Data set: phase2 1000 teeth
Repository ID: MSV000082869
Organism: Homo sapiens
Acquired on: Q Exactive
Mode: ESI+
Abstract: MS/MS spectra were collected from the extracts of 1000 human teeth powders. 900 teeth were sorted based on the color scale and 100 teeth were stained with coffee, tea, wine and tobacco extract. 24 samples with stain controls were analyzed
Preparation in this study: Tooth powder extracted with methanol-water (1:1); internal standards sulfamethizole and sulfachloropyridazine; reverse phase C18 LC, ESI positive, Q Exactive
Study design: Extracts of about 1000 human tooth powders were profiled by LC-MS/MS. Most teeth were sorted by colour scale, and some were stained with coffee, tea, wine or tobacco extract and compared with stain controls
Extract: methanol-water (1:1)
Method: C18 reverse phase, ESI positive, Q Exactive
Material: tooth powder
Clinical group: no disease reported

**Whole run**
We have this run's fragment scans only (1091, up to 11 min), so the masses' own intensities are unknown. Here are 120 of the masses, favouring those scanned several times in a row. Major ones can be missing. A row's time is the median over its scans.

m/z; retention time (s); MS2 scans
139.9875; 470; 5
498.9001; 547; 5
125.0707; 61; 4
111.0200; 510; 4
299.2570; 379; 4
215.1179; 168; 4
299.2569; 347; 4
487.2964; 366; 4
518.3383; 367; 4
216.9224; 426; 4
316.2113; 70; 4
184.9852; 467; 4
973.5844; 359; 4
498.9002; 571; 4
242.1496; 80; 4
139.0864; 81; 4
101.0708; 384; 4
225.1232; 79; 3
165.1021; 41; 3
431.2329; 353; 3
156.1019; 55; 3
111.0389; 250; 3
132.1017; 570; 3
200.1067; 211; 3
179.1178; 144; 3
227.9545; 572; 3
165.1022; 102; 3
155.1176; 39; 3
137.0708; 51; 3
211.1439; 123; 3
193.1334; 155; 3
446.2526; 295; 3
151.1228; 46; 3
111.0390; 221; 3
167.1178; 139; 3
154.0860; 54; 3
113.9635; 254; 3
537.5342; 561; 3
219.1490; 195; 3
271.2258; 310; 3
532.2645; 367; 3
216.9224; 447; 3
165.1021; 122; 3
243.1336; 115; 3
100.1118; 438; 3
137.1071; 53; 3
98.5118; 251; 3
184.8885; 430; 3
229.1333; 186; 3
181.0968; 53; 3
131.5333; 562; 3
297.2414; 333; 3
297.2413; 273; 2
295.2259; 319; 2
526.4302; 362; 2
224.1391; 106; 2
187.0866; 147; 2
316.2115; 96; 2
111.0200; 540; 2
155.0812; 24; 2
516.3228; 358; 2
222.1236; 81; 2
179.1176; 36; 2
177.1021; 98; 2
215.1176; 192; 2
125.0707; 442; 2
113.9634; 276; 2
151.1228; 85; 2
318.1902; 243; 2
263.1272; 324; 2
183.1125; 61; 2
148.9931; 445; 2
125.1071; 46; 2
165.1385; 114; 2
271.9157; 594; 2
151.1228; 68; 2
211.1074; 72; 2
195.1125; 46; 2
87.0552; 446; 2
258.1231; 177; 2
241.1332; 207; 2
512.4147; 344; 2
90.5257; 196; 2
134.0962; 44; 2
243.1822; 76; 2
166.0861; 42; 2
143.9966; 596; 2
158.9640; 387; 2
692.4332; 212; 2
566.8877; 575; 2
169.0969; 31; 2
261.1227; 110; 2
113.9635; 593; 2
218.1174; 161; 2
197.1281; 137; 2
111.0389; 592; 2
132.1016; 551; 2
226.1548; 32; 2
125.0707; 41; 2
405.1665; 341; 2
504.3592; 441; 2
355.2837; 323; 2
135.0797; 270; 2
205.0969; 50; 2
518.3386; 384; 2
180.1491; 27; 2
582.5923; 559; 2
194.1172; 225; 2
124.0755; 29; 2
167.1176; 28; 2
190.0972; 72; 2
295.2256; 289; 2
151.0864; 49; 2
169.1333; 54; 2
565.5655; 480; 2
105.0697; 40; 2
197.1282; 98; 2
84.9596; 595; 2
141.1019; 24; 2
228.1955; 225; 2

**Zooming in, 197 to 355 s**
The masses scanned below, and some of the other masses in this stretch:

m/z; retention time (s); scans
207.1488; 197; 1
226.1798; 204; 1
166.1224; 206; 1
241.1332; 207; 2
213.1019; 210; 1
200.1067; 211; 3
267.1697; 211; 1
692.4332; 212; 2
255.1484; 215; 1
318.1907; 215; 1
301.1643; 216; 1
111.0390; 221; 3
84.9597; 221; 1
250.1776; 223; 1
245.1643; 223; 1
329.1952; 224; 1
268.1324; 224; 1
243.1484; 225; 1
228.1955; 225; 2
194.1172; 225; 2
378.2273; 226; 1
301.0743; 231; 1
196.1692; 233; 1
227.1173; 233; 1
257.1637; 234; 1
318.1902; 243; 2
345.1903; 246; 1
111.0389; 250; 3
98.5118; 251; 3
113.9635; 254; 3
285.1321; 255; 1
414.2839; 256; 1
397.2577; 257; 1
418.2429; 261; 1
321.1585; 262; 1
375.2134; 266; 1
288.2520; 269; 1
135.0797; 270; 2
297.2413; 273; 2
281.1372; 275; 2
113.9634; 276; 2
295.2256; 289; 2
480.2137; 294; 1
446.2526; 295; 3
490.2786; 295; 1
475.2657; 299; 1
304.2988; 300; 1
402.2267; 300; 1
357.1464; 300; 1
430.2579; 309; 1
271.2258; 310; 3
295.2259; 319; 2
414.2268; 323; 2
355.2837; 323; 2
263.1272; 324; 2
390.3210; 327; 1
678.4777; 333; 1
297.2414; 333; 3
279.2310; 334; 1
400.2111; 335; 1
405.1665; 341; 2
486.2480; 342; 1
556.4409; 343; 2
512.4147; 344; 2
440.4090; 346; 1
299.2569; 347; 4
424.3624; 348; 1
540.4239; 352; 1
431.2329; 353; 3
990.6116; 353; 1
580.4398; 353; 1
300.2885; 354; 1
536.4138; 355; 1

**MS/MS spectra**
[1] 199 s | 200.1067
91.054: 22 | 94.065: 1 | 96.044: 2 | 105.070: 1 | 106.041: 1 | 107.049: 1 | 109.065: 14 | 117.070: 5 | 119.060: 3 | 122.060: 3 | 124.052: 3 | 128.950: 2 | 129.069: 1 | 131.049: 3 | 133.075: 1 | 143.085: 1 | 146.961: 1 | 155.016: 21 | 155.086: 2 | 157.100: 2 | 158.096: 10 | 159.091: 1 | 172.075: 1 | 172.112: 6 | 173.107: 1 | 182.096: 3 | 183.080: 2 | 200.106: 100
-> Composition C13H14NO+; not identified further.
Annotated peaks:
- 200.106 = precursor
- 183.080 = C13H11O+ (NH3 lost)
- 182.096 = C13H12N+ (H2O lost)
- 172.112 = C12H14N+ (CO lost)
- 172.075 = C11H10NO+ (C2H4 lost)
- 158.096 = C11H12N+ (C2H2O lost)
- 157.100 = C12H13+ (HNCO lost)
- 155.086 = C12H11+ (CH3NO lost)
- 143.085 = C11H11+ (C2H3NO lost)
- 131.049 = C9H7O+ (C4H7N lost)
- 129.069 = C10H9+ (C3H5NO lost)
- 122.060 = C7H8NO+ (C6H6 lost)
- 117.070 = C9H9+ (C4H5NO lost)
- 109.065 = C7H9O+ (C6H5N lost)
- 107.049 = C7H7O+ (C6H7N lost)
- 105.070 = C8H9+ (C5H5NO lost)
- 96.044 = C5H6NO+ (C8H8 lost)
- 94.065 = C6H8N+ (C7H6O lost)
- 91.054 = C7H7+ (C6H7NO lost)

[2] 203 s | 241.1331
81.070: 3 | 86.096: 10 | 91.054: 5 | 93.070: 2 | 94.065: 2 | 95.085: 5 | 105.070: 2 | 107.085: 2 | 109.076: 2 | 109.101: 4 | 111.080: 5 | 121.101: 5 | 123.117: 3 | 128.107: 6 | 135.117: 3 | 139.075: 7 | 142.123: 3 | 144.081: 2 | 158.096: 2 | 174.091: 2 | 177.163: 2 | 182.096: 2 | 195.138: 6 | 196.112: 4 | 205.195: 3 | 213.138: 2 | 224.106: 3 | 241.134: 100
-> Composition C15H17N2O+; not identified further.
Annotated peaks:
- 241.134 = precursor
- 224.106 = C15H14NO+ (NH3 lost)
- 213.138 = C14H17N2+ (CO lost)
- 196.112 = C14H14N+ (CH3NO lost)
- 182.096 = C13H12N+ (C2H5NO lost)
- 174.091 = C11H12NO+ (C4H5N lost)
- 158.096 = C11H12N+ (C4H5NO lost)
- 144.081 = C10H10N+ (C5H7NO lost)
- 121.101 = C9H13+ (C6H4N2O lost)
- 111.080 = C7H11O+ (C8H6N2 lost)
- 109.101 = C8H13+ (C7H4N2O lost)
- 109.076 = C6H9N2+ (C9H8O lost)
- 107.085 = C8H11+ (C7H6N2O lost)
- 105.070 = C8H9+ (C7H8N2O lost)
- 95.085 = C7H11+ (C8H6N2O lost)
- 94.065 = C6H8N+ (C9H9NO lost)
- 93.070 = C7H9+ (C8H8N2O lost)
- 91.054 = C7H7+ (C8H10N2O lost)
- 86.096 = C5H12N+ (C10H5NO lost)
- 81.070 = C6H9+ (C9H8N2O lost)

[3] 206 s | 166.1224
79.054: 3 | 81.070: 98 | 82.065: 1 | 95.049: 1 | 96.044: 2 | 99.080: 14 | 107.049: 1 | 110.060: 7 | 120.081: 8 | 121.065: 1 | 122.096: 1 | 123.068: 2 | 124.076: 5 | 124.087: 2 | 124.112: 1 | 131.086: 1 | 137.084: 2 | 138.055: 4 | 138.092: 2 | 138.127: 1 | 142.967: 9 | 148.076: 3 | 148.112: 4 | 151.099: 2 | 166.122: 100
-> Composition C10H16NO+; not identified further.
Annotated peaks:
- 166.122 = precursor
- 124.076 = C7H10NO+ (C3H6 lost)
- 120.081 = C8H10N+ (C2H6O lost)
- 110.060 = C6H8NO+ (C4H8 lost)
- 99.080 = C6H11O+ (C4H5N lost)
- 81.070 = C6H9+ (C4H7NO lost)

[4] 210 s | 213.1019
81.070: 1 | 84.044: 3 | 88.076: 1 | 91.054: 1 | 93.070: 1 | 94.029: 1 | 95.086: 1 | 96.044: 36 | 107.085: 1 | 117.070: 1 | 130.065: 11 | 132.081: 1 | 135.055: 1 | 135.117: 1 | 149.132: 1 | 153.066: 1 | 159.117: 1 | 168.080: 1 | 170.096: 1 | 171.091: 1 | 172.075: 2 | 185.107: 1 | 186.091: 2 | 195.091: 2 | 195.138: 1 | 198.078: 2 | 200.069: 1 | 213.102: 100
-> Composition C13H13N2O+; not identified further.
Annotated peaks:
- 213.102 = precursor
- 195.091 = C13H11N2+ (H2O lost)
- 186.091 = C12H12NO+ (HCN lost)
- 172.075 = C11H10NO+ (C2H3N lost)
- 130.065 = C9H8N+ (C4H5NO lost)
- 96.044 = C5H6NO+ (C8H7N lost)
- 84.044 = C4H6NO+ (C9H7N lost)

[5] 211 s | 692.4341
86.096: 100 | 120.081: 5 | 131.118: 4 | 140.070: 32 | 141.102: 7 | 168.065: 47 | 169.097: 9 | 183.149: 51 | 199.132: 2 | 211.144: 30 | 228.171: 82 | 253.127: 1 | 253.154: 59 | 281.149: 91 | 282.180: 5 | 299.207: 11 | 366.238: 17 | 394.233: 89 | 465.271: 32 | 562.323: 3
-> By mass alone: 169.097 C8H13N2O2+, 168.065 C8H10NO3+, 141.102 C7H13N2O+, 140.070 C7H10NO2+, 120.081 C8H10N+, 86.096 C5H12N+. No confident formula. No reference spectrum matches.

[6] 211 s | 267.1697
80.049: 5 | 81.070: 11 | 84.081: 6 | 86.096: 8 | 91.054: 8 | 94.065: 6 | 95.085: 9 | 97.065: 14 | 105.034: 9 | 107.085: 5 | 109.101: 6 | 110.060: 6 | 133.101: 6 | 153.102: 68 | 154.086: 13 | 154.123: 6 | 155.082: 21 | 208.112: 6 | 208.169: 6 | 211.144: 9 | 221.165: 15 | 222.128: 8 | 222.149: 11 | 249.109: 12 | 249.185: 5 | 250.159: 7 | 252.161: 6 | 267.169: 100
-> Tentative composition C14H23N2O3+.
Annotated peaks:
- 267.169 = precursor
- 222.149 = C13H20NO2+ (CH3NO lost)
- 221.165 = C13H21N2O+ (CH2O2 lost)
- 211.144 = C11H19N2O2+ (C3H4O lost)
- 208.169 = C13H22NO+ (CHNO2 lost)
- 155.082 = C7H11N2O2+ (C7H12O lost)
- 154.123 = C9H16NO+ (C5H7NO2 lost)
- 154.086 = C8H12NO2+ (C6H11NO lost)
- 153.102 = C8H13N2O+ (C6H10O2 lost)
- 133.101 = C10H13+ (C4H10N2O3 lost)
- 110.060 = C6H8NO+ (C8H15NO2 lost)
- 109.101 = C8H13+ (C6H10N2O3 lost)
- 107.085 = C8H11+ (C6H12N2O3 lost)
- 105.034 = C7H5O+ (C7H18N2O2 lost)
- 97.065 = C6H9O+ (C8H14N2O2 lost)
- 95.085 = C7H11+ (C7H12N2O3 lost)
- 94.065 = C6H8N+ (C8H15NO3 lost)
- 91.054 = C7H7+ (C7H16N2O3 lost)
- 86.096 = C5H12N+ (C9H11NO3 lost)
- 84.081 = C5H10N+ (C9H13NO3 lost)
- 81.070 = C6H9+ (C8H14N2O3 lost)
- 80.049 = C5H6N+ (C9H17NO3 lost)

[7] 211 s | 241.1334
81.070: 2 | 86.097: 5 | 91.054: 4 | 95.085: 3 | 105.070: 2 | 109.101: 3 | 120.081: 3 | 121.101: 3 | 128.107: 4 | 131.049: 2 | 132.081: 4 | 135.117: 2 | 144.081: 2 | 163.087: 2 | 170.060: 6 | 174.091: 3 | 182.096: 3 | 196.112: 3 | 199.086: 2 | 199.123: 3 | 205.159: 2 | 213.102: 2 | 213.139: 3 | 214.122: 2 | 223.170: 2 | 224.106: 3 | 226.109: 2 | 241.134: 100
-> Composition C15H17N2O+; not identified further.
Annotated peaks:
- 241.134 = precursor
- 224.106 = C15H14NO+ (NH3 lost)
- 214.122 = C14H16NO+ (HCN lost)
- 213.102 = C13H13N2O+ (C2H4 lost)
- 199.123 = C13H15N2+ (C2H2O lost)
- 199.086 = C12H11N2O+ (C3H6 lost)
- 196.112 = C14H14N+ (CH3NO lost)
- 182.096 = C13H12N+ (C2H5NO lost)
- 174.091 = C11H12NO+ (C4H5N lost)
- 170.060 = C11H8NO+ (C4H9N lost)
- 163.087 = C9H11N2O+ (C6H6 lost)
- 144.081 = C10H10N+ (C5H7NO lost)
- 132.081 = C9H10N+ (C6H7NO lost)
- 131.049 = C9H7O+ (C6H10N2 lost)
- 121.101 = C9H13+ (C6H4N2O lost)
- 120.081 = C8H10N+ (C7H7NO lost)
- 109.101 = C8H13+ (C7H4N2O lost)
- 105.070 = C8H9+ (C7H8N2O lost)
- 95.085 = C7H11+ (C8H6N2O lost)
- 91.054 = C7H7+ (C8H10N2O lost)
- 86.097 = C5H12N+ (C10H5NO lost)
- 81.070 = C6H9+ (C9H8N2O lost)

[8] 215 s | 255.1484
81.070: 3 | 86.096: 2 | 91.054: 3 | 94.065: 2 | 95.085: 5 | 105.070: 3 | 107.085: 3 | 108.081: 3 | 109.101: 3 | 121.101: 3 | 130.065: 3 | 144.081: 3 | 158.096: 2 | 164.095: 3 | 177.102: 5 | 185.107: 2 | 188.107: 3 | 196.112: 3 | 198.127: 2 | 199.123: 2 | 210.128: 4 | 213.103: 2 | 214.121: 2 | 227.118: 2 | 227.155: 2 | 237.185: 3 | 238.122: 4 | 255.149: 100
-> Tentative composition C16H19N2O+.
Annotated peaks:
- 255.149 = precursor
- 238.122 = C16H16NO+ (NH3 lost)
- 227.155 = C15H19N2+ (CO lost)
- 227.118 = C14H15N2O+ (C2H4 lost)
- 213.103 = C13H13N2O+ (C3H6 lost)
- 210.128 = C15H16N+ (CH3NO lost)
- 199.123 = C13H15N2+ (C3H4O lost)
- 198.127 = C14H16N+ (C2H3NO lost)
- 196.112 = C14H14N+ (C2H5NO lost)
- 188.107 = C12H14NO+ (C4H5N lost)
- 185.107 = C12H13N2+ (C4H6O lost)
- 177.102 = C10H13N2O+ (C6H6 lost)
- 164.095 = C9H12N2O+•
- 158.096 = C11H12N+ (C5H7NO lost)
- 144.081 = C10H10N+ (C6H9NO lost)
- 130.065 = C9H8N+ (C7H11NO lost)
- 121.101 = C9H13+ (C7H6N2O lost)
- 109.101 = C8H13+ (C8H6N2O lost)
- 108.081 = C7H10N+ (C9H9NO lost)
- 107.085 = C8H11+ (C8H8N2O lost)
- 105.070 = C8H9+ (C8H10N2O lost)
- 95.085 = C7H11+ (C9H8N2O lost)
- 94.065 = C6H8N+ (C10H11NO lost)
- 91.054 = C7H7+ (C9H12N2O lost)
- 86.096 = C5H12N+ (C11H7NO lost)
- 81.070 = C6H9+ (C10H10N2O lost)

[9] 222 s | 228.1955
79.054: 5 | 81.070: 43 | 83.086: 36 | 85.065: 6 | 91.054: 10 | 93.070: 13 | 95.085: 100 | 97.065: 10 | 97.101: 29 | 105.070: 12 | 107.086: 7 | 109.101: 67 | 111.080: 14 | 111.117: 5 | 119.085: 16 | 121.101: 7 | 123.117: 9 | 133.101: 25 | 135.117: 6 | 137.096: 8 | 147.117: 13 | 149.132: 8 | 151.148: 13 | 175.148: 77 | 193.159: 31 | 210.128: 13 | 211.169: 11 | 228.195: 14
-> Composition C13H26NO2+; not identified further.
Annotated peaks:
- 228.195 = precursor
- 211.169 = C13H23O2+ (NH3 lost)
- 193.159 = C13H21O+ (H2O + NH3 lost)
- 175.148 = C13H19+ (2 H2O + NH3 lost)
- 151.148 = C11H19+ (C2H7NO2 lost)
- 149.132 = C11H17+
- 147.117 = C11H15+
- 135.117 = C10H15+
- 133.101 = C10H13+
- 123.117 = C9H15+ (C4H11NO2 lost)
- 121.101 = C9H13+
- 119.085 = C9H11+
- 111.117 = C8H15+ (C5H11NO2 lost)
- 111.080 = C7H11O+ (C6H15NO lost)
- 109.101 = C8H13+ (C5H13NO2 lost)
- 107.086 = C8H11+
- 105.070 = C8H9+
- 97.101 = C7H13+ (C6H13NO2 lost)
- 97.065 = C6H9O+ (C7H17NO lost)
- 95.085 = C7H11+ (C6H15NO2 lost)
- 93.070 = C7H9+
- 91.054 = C7H7+
- 85.065 = C5H9O+ (C8H17NO lost)
- 83.086 = C6H11+ (C7H15NO2 lost)
- 81.070 = C6H9+ (C7H17NO2 lost)
- 79.054 = C6H7+

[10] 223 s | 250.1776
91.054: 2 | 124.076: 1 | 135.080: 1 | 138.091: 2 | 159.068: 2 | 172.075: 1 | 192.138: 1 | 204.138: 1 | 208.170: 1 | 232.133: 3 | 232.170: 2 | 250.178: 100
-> Composition C13H25NNaO2+; not identified further. This ion alone may not settle the call.

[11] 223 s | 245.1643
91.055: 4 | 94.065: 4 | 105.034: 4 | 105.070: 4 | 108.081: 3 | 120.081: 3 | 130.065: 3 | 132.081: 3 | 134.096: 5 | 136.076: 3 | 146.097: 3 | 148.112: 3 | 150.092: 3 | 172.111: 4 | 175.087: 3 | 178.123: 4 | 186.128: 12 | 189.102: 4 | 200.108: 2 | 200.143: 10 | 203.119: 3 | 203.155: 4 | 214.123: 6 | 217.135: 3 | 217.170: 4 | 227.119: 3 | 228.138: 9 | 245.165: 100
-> Tentative composition C15H21N2O+.
Annotated peaks:
- 245.165 = precursor
- 228.138 = C15H18NO+ (NH3 lost)
- 217.170 = C14H21N2+ (CO lost)
- 214.123 = C14H16NO+ (CH5N lost)
- 203.155 = C13H19N2+ (C2H2O lost)
- 200.143 = C14H18N+ (CH3NO lost)
- 200.108 = C13H14NO+ (C2H7N lost)
- 189.102 = C11H13N2O+ (C4H8 lost)
- 186.128 = C13H16N+ (C2H5NO lost)
- 178.123 = C11H16NO+ (C4H5N lost)
- 175.087 = C10H11N2O+ (C5H10 lost)
- 172.111 = C12H14N+ (C3H7NO lost)
- 150.092 = C9H12NO+ (C6H9N lost)
- 148.112 = C10H14N+ (C5H7NO lost)
- 146.097 = C10H12N+ (C5H9NO lost)
- 136.076 = C8H10NO+ (C7H11N lost)
- 134.096 = C9H12N+ (C6H9NO lost)
- 132.081 = C9H10N+ (C6H11NO lost)
- 130.065 = C9H8N+ (C6H13NO lost)
- 120.081 = C8H10N+ (C7H11NO lost)
- 108.081 = C7H10N+ (C8H11NO lost)
- 105.070 = C8H9+ (C7H12N2O lost)
- 105.034 = C7H5O+ (C8H16N2 lost)
- 94.065 = C6H8N+ (C9H13NO lost)
- 91.055 = C7H7+ (C8H14N2O lost)

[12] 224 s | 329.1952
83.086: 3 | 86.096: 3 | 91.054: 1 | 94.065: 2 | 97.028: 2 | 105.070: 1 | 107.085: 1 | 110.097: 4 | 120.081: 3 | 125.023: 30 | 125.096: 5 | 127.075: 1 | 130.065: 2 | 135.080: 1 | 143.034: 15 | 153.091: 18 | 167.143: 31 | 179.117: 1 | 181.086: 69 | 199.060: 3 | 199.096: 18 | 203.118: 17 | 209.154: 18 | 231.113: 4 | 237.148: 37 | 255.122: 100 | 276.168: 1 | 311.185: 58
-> Composition C17H29O6+; not identified further.
Annotated peaks:
- 311.185 = C17H27O5+ (H2O lost)
- 255.122 = C13H19O5+ (C4H10O lost)
- 237.148 = C14H21O3+ (C3H8O3 lost)
- 209.154 = C13H21O2+ (C4H8O4 lost)
- 199.096 = C10H15O4+ (C7H14O2 lost)
- 181.086 = C10H13O3+ (C7H16O3 lost)
- 167.143 = C11H19O+ (C6H10O5 lost)
- 153.091 = C9H13O2+ (C8H16O4 lost)
- 143.034 = C6H7O4+ (C11H22O2 lost)
- 125.096 = C8H13O+
- 125.023 = C6H5O3+

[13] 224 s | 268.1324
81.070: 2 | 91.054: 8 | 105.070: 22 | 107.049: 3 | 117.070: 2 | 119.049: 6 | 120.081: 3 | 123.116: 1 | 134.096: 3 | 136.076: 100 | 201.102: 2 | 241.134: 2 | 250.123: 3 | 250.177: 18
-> Formula only (level 4): C17H17NO2, [M+H]+.
Annotated peaks:
- 136.076 = C8H10NO+ (C9H8O lost)
- 119.049 = C8H7O+ (C9H11NO lost)
- 105.070 = C8H9+ (C9H9NO2 lost)
- 91.054 = C7H7+ (C10H11NO2 lost)

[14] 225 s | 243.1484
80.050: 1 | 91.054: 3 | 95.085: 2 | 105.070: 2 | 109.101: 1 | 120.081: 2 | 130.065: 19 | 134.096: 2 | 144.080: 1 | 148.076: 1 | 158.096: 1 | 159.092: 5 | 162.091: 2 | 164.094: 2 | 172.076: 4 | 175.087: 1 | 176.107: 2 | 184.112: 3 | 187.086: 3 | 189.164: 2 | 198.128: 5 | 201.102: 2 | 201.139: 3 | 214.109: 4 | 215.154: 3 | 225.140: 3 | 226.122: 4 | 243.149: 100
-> Composition C15H19N2O+; not identified further.
Annotated peaks:
- 243.149 = precursor
- 226.122 = C15H16NO+ (NH3 lost)
- 215.154 = C14H19N2+ (CO lost)
- 214.109 = C13H14N2O+•
- 201.139 = C13H17N2+ (C2H2O lost)
- 201.102 = C12H13N2O+ (C3H6 lost)
- 198.128 = C14H16N+ (CH3NO lost)
- 187.086 = C11H11N2O+ (C4H8 lost)
- 184.112 = C13H14N+ (C2H5NO lost)
- 176.107 = C11H14NO+ (C4H5N lost)
- 175.087 = C10H11N2O+ (C5H8 lost)
- 172.076 = C11H10NO+ (C4H9N lost)
- 162.091 = C10H12NO+ (C5H7N lost)
- 159.092 = C10H11N2+ (C5H8O lost)
- 158.096 = C11H12N+ (C4H7NO lost)
- 148.076 = C9H10NO+ (C6H9N lost)
- 144.080 = C10H10N+ (C5H9NO lost)
- 134.096 = C9H12N+ (C6H7NO lost)
- 130.065 = C9H8N+ (C6H11NO lost)
- 120.081 = C8H10N+ (C7H9NO lost)
- 109.101 = C8H13+ (C7H6N2O lost)
- 105.070 = C8H9+ (C7H10N2O lost)
- 95.085 = C7H11+ (C8H8N2O lost)
- 91.054 = C7H7+ (C8H12N2O lost)
- 80.050 = C5H6N+ (C10H13NO lost)
Possible structures (probability):
- 2-(1H-indol-3-ylmethylamino)-3-methylpentanoic acid, CCC(C)C(NCc1c[nH]c2ccccc12)C(=O)O as [M+H-H2O]+, p=0.06
- Huperzine A, CC=C1C2C=C(C)CC1(N)c1ccc(O)nc1C2 as [M+H]+, p=0.05
- not listed, p=0.89

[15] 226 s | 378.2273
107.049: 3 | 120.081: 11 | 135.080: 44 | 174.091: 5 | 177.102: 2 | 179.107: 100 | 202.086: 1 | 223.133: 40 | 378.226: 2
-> Composition C21H32NO5+; not identified further.
Annotated peaks:
- 378.226 = precursor
- 223.133 = C13H19O3+ (C8H13NO2 lost)
- 179.107 = C11H15O2+ (C10H17NO3 lost)
- 174.091 = C11H12NO+
- 135.080 = C9H11O+

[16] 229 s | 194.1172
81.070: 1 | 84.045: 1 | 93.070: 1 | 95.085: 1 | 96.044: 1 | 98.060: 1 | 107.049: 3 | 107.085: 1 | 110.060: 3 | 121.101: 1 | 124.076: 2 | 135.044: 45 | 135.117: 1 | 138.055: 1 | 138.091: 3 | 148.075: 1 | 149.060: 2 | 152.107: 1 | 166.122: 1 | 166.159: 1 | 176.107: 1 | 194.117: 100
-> Composition C11H16NO2+; not identified further.
Annotated peaks:
- 194.117 = precursor
- 138.091 = C8H12NO+ (C3H4O lost)
- 135.044 = C8H7O2+ (C3H9N lost)
- 124.076 = C7H10NO+ (C4H6O lost)
- 110.060 = C6H8NO+ (C5H8O lost)
- 107.049 = C7H7O+ (C4H9NO lost)

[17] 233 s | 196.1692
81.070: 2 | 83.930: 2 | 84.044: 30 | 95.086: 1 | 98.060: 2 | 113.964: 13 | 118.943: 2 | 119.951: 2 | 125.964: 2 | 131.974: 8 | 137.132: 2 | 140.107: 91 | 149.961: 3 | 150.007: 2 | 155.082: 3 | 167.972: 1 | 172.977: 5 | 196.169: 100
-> Likely formula C12H21NO ([M+H]+, ion C12H22NO+).
Annotated peaks:
- 196.169 = precursor
- 140.107 = C8H14NO+ (C4H8 lost)
- 84.044 = C4H6NO+ (C8H16 lost)

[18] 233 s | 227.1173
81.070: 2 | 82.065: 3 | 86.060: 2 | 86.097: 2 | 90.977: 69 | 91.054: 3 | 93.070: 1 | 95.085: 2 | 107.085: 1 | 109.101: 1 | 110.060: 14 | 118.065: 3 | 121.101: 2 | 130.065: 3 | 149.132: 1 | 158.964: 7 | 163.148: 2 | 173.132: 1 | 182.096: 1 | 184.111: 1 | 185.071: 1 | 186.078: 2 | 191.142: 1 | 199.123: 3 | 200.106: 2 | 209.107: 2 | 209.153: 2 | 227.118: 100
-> Tentative composition C14H15N2O+. This ion alone may not settle the call.

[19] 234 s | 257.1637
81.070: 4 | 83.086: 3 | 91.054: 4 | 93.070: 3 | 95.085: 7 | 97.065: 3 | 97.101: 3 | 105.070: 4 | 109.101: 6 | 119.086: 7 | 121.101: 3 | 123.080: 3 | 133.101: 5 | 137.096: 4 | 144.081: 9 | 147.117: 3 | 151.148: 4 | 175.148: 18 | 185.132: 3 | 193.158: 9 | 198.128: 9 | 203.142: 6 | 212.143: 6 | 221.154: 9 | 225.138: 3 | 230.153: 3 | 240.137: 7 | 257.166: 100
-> Neutral losses: NH3 to 240.137, HCN to 230.153, CH4O to 225.138, CH3NO to 212.143. Formula candidates: C16H21N2O+ 0.86. The first would be C16H20N2O as [M+H]+. Under C16H21N2O+: peaks explained: 240.137 C16H18NO+, 225.138 C15H17N2+, 212.143 C15H18N+, 203.142 C14H19O+, 198.128 C14H16N+, 185.132 C14H17+, 175.148 C13H19+, 147.117 C11H15+, 144.081 C10H10N+, 137.096 C9H13O+, 133.101 C10H13+, 123.080 C8H11O+, 121.101 C9H13+, 119.086 C9H11+, 109.101 C8H13+, 105.070 C8H9+, 97.101 C7H13+, 97.065 C6H9O+, 95.085 C7H11+, 93.070 C7H9+, 91.054 C7H7+, 83.086 C6H11+, 81.070 C6H9+. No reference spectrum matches.

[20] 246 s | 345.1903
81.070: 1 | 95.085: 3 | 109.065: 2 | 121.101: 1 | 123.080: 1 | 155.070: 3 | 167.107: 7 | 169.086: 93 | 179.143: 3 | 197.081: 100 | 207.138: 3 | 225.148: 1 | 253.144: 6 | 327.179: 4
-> Tentative composition C17H29O7+.
Annotated peaks:
- 253.144 = C14H21O4+ (C3H8O3 lost)
- 197.081 = C10H13O4+ (C7H16O3 lost)
- 169.086 = C9H13O3+ (C8H16O4 lost)
- 167.107 = C10H15O2+ (C7H14O5 lost)

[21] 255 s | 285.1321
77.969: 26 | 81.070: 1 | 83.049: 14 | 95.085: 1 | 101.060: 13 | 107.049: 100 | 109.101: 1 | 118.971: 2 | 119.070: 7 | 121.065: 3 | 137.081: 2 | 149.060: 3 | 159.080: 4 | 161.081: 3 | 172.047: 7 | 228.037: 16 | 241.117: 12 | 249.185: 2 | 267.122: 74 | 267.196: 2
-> Likely formula C14H20O6 ([M+H]+, ion C14H21O6+). Likely class: Fatty Acyls.
Annotated peaks:
- 267.122 = C14H19O5+ (H2O lost)
- 159.080 = C11H11O+
- 119.070 = C5H11O3+ (C9H10O3 lost)
- 107.049 = C7H7O+ (C7H14O5 lost)
- 101.060 = C5H9O2+ (C9H12O4 lost)
- 83.049 = C5H7O+
Possible structures for C14H20O6 [M+H]+ (probability):
- O=C(CCc1ccc(O)cc1)OCC(CO)(CO)CO (in silico), p=0.18
- not listed, p=0.82

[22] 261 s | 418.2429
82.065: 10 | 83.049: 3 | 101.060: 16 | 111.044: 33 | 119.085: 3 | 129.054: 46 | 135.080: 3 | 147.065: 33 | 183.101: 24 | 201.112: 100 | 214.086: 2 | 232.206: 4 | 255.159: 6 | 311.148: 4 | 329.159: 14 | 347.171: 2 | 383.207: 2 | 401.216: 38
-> Composition C20H36NO8+; not identified further.
Annotated peaks:
- 401.216 = C20H33O8+ (NH3 lost)
- 329.159 = C16H25O7+ (C4H11NO lost)
- 255.159 = C14H23O4+ (C6H13NO4 lost)
- 201.112 = C10H17O4+
- 183.101 = C10H15O3+
- 147.065 = C6H11O4+
- 129.054 = C6H9O3+
- 111.044 = C6H7O2+
- 101.060 = C5H9O2+

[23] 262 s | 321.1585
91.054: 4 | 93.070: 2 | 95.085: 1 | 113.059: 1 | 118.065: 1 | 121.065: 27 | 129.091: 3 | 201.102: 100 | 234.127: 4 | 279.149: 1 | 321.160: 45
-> Tentative composition C20H21N2O2+.
Annotated peaks:
- 321.160 = precursor
- 234.127 = C17H16N+ (C3H5NO2 lost)
- 201.102 = C12H13N2O+ (C8H8O lost)
- 121.065 = C8H9O+

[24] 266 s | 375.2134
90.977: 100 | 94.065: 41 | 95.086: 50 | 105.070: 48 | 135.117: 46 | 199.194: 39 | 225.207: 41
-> Composition C20H32NaO5+; not identified further. This ion alone may not settle the call.

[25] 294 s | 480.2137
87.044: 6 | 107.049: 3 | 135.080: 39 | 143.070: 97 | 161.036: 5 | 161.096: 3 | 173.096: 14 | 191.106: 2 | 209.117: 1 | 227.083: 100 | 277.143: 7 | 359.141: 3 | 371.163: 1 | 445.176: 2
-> Likely formula C25H31ClO6 ([M+NH4]+, ion C25H35ClNO6+).
Annotated peaks:
- 277.143 = C16H21O4+
- 227.083 = C12H16ClO2+
- 173.096 = C12H13O+
- 161.036 = C7H10ClO2+
- 143.070 = C7H11O3+
- 135.080 = C9H11O+
- 87.044 = C4H7O2+
Possible structures for C25H31ClO6 [M+NH4]+ (probability):
- C=C(C)C(=O)OCC(O)COc1ccc(C(C)(C)c2ccc(OCC(O)CCl)cc2)cc1 (in silico), p=0.19
- CC=CC(=O)OCC(O)COc1ccc(C(C)(C)c2ccc(OCC(O)CCl)cc2)cc1 (in silico), p=0.04
- not listed, p=0.77

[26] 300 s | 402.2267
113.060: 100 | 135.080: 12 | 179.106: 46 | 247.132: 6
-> Likely formula C23H28O5 ([M+NH4]+, ion C23H32NO5+).
Annotated peaks:
- 247.132 = C15H19O3+ (C8H13NO2 lost)
- 179.106 = C11H15O2+
- 135.080 = C9H11O+
- 113.060 = C6H9O2+
Possible structures for C23H28O5 [M+NH4]+ (probability):
- C=C(C)C(=O)OCCOc1ccc(C(C)(C)c2ccc(OCCO)cc2)cc1 (in silico), p=0.20
- not listed, p=0.80

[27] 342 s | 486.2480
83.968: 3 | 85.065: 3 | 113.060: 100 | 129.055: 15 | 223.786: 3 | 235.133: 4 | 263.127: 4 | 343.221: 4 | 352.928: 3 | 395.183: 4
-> Tentative composition C27H36NO7+.
Annotated peaks:
- 263.127 = C15H19O4+
- 129.055 = C6H9O3+
- 113.060 = C6H9O2+

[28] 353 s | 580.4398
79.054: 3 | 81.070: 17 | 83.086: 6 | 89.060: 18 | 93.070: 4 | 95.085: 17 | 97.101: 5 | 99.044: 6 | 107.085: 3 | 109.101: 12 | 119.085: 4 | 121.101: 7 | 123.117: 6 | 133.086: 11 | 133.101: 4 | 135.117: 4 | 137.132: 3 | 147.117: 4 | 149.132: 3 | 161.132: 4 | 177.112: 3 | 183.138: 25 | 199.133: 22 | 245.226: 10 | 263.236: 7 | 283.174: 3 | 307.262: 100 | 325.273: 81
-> Likely formula C30H58O9 ([M+NH4]+, ion C30H62NO9+).
Annotated peaks:
- 307.262 = C20H35O2+
- 263.236 = C18H31O+
- 245.226 = C18H29+
- 199.133 = C11H19O3+
- 183.138 = C11H19O2+
- 133.101 = C10H13+
- 133.086 = C6H13O3+
- 123.117 = C9H15+
- 121.101 = C9H13+
- 109.101 = C8H13+
- 99.044 = C5H7O2+
- 97.101 = C7H13+
- 95.085 = C7H11+
- 89.060 = C4H9O2+
- 83.086 = C6H11+
- 81.070 = C6H9+
Possible structures for C30H58O9 [M+NH4]+ (probability):
- CCCCCCC(O)CC=CCCCCCCCC(=O)OCCOCCOCCOCCOCCOCCO (in silico), p=0.09
- CCCCCCCCC1OC1CCCCCCCC(=O)OCCOCCOCCOCCOCCOCCO (in silico), p=0.03
- not listed, p=0.88

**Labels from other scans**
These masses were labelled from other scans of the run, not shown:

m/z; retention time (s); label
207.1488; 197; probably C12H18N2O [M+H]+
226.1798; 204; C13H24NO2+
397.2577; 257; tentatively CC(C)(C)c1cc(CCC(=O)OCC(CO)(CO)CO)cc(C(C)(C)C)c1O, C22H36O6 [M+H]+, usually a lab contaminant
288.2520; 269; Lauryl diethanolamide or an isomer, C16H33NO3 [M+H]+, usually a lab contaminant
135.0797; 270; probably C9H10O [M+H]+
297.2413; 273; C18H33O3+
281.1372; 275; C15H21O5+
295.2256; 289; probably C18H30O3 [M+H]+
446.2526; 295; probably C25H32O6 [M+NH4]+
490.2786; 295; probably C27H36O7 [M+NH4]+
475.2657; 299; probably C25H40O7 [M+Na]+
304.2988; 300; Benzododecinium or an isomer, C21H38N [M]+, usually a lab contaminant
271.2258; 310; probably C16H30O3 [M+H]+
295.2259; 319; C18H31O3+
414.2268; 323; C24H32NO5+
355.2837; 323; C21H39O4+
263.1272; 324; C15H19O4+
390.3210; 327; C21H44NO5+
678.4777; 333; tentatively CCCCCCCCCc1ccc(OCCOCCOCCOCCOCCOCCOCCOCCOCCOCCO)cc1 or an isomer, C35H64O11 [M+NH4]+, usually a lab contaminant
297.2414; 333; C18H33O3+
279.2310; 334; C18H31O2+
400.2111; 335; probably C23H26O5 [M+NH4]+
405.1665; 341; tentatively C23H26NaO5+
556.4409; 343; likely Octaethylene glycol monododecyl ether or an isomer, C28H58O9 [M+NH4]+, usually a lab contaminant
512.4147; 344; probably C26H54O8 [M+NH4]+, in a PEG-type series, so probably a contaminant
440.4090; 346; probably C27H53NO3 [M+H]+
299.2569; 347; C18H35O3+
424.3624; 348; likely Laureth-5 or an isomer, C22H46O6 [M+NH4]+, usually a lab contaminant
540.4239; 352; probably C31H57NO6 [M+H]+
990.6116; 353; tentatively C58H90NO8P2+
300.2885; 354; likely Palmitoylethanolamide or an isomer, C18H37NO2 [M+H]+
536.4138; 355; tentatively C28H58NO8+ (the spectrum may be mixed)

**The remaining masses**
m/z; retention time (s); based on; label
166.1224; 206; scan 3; C10H16NO+
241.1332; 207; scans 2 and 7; C15H17N2O+
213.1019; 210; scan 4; C13H13N2O+
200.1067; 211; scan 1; C13H14NO+
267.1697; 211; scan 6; tentatively C14H23N2O3+
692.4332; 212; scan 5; unlabelled
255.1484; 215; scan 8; tentatively C16H19N2O+
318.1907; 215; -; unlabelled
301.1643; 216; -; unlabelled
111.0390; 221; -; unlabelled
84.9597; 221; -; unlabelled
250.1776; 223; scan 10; probably C13H25NNaO2+
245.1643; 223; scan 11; tentatively C15H21N2O+
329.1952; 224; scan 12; C17H29O6+
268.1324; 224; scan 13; probably C17H17NO2 [M+H]+
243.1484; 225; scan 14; C15H19N2O+
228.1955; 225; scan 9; C13H26NO2+
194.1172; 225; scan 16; C11H16NO2+
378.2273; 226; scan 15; C21H32NO5+
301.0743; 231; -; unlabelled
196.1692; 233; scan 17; probably C12H21NO [M+H]+
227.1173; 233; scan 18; tentatively C14H15N2O+
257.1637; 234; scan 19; unlabelled
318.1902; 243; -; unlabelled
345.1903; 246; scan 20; tentatively C17H29O7+
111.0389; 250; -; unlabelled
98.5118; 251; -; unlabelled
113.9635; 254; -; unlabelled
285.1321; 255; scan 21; probably C14H20O6 [M+H]+
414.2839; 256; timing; probably [M+NH4]+ of the molecule that gives 397.2577 (C22H36O6), usually a lab contaminant
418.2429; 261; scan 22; C20H36NO8+
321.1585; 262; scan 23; tentatively C20H21N2O2+
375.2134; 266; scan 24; probably C20H32NaO5+
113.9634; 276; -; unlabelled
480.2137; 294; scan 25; probably C25H31ClO6 [M+NH4]+
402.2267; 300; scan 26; probably C23H28O5 [M+NH4]+
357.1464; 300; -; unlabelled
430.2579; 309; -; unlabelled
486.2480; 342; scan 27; tentatively C27H36NO7+
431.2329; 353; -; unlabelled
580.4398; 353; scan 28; probably C30H58O9 [M+NH4]+

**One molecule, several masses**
- At 257 s, 2 masses probably come from one molecule, tentatively CC(C)(C)c1cc(CCC(=O)OCC(CO)(CO)CO)cc(C(C)(C)C)c1O (C22H36O6), usually a lab contaminant: 397.2577 [M+H]+ and 414.2839 [M+NH4]+.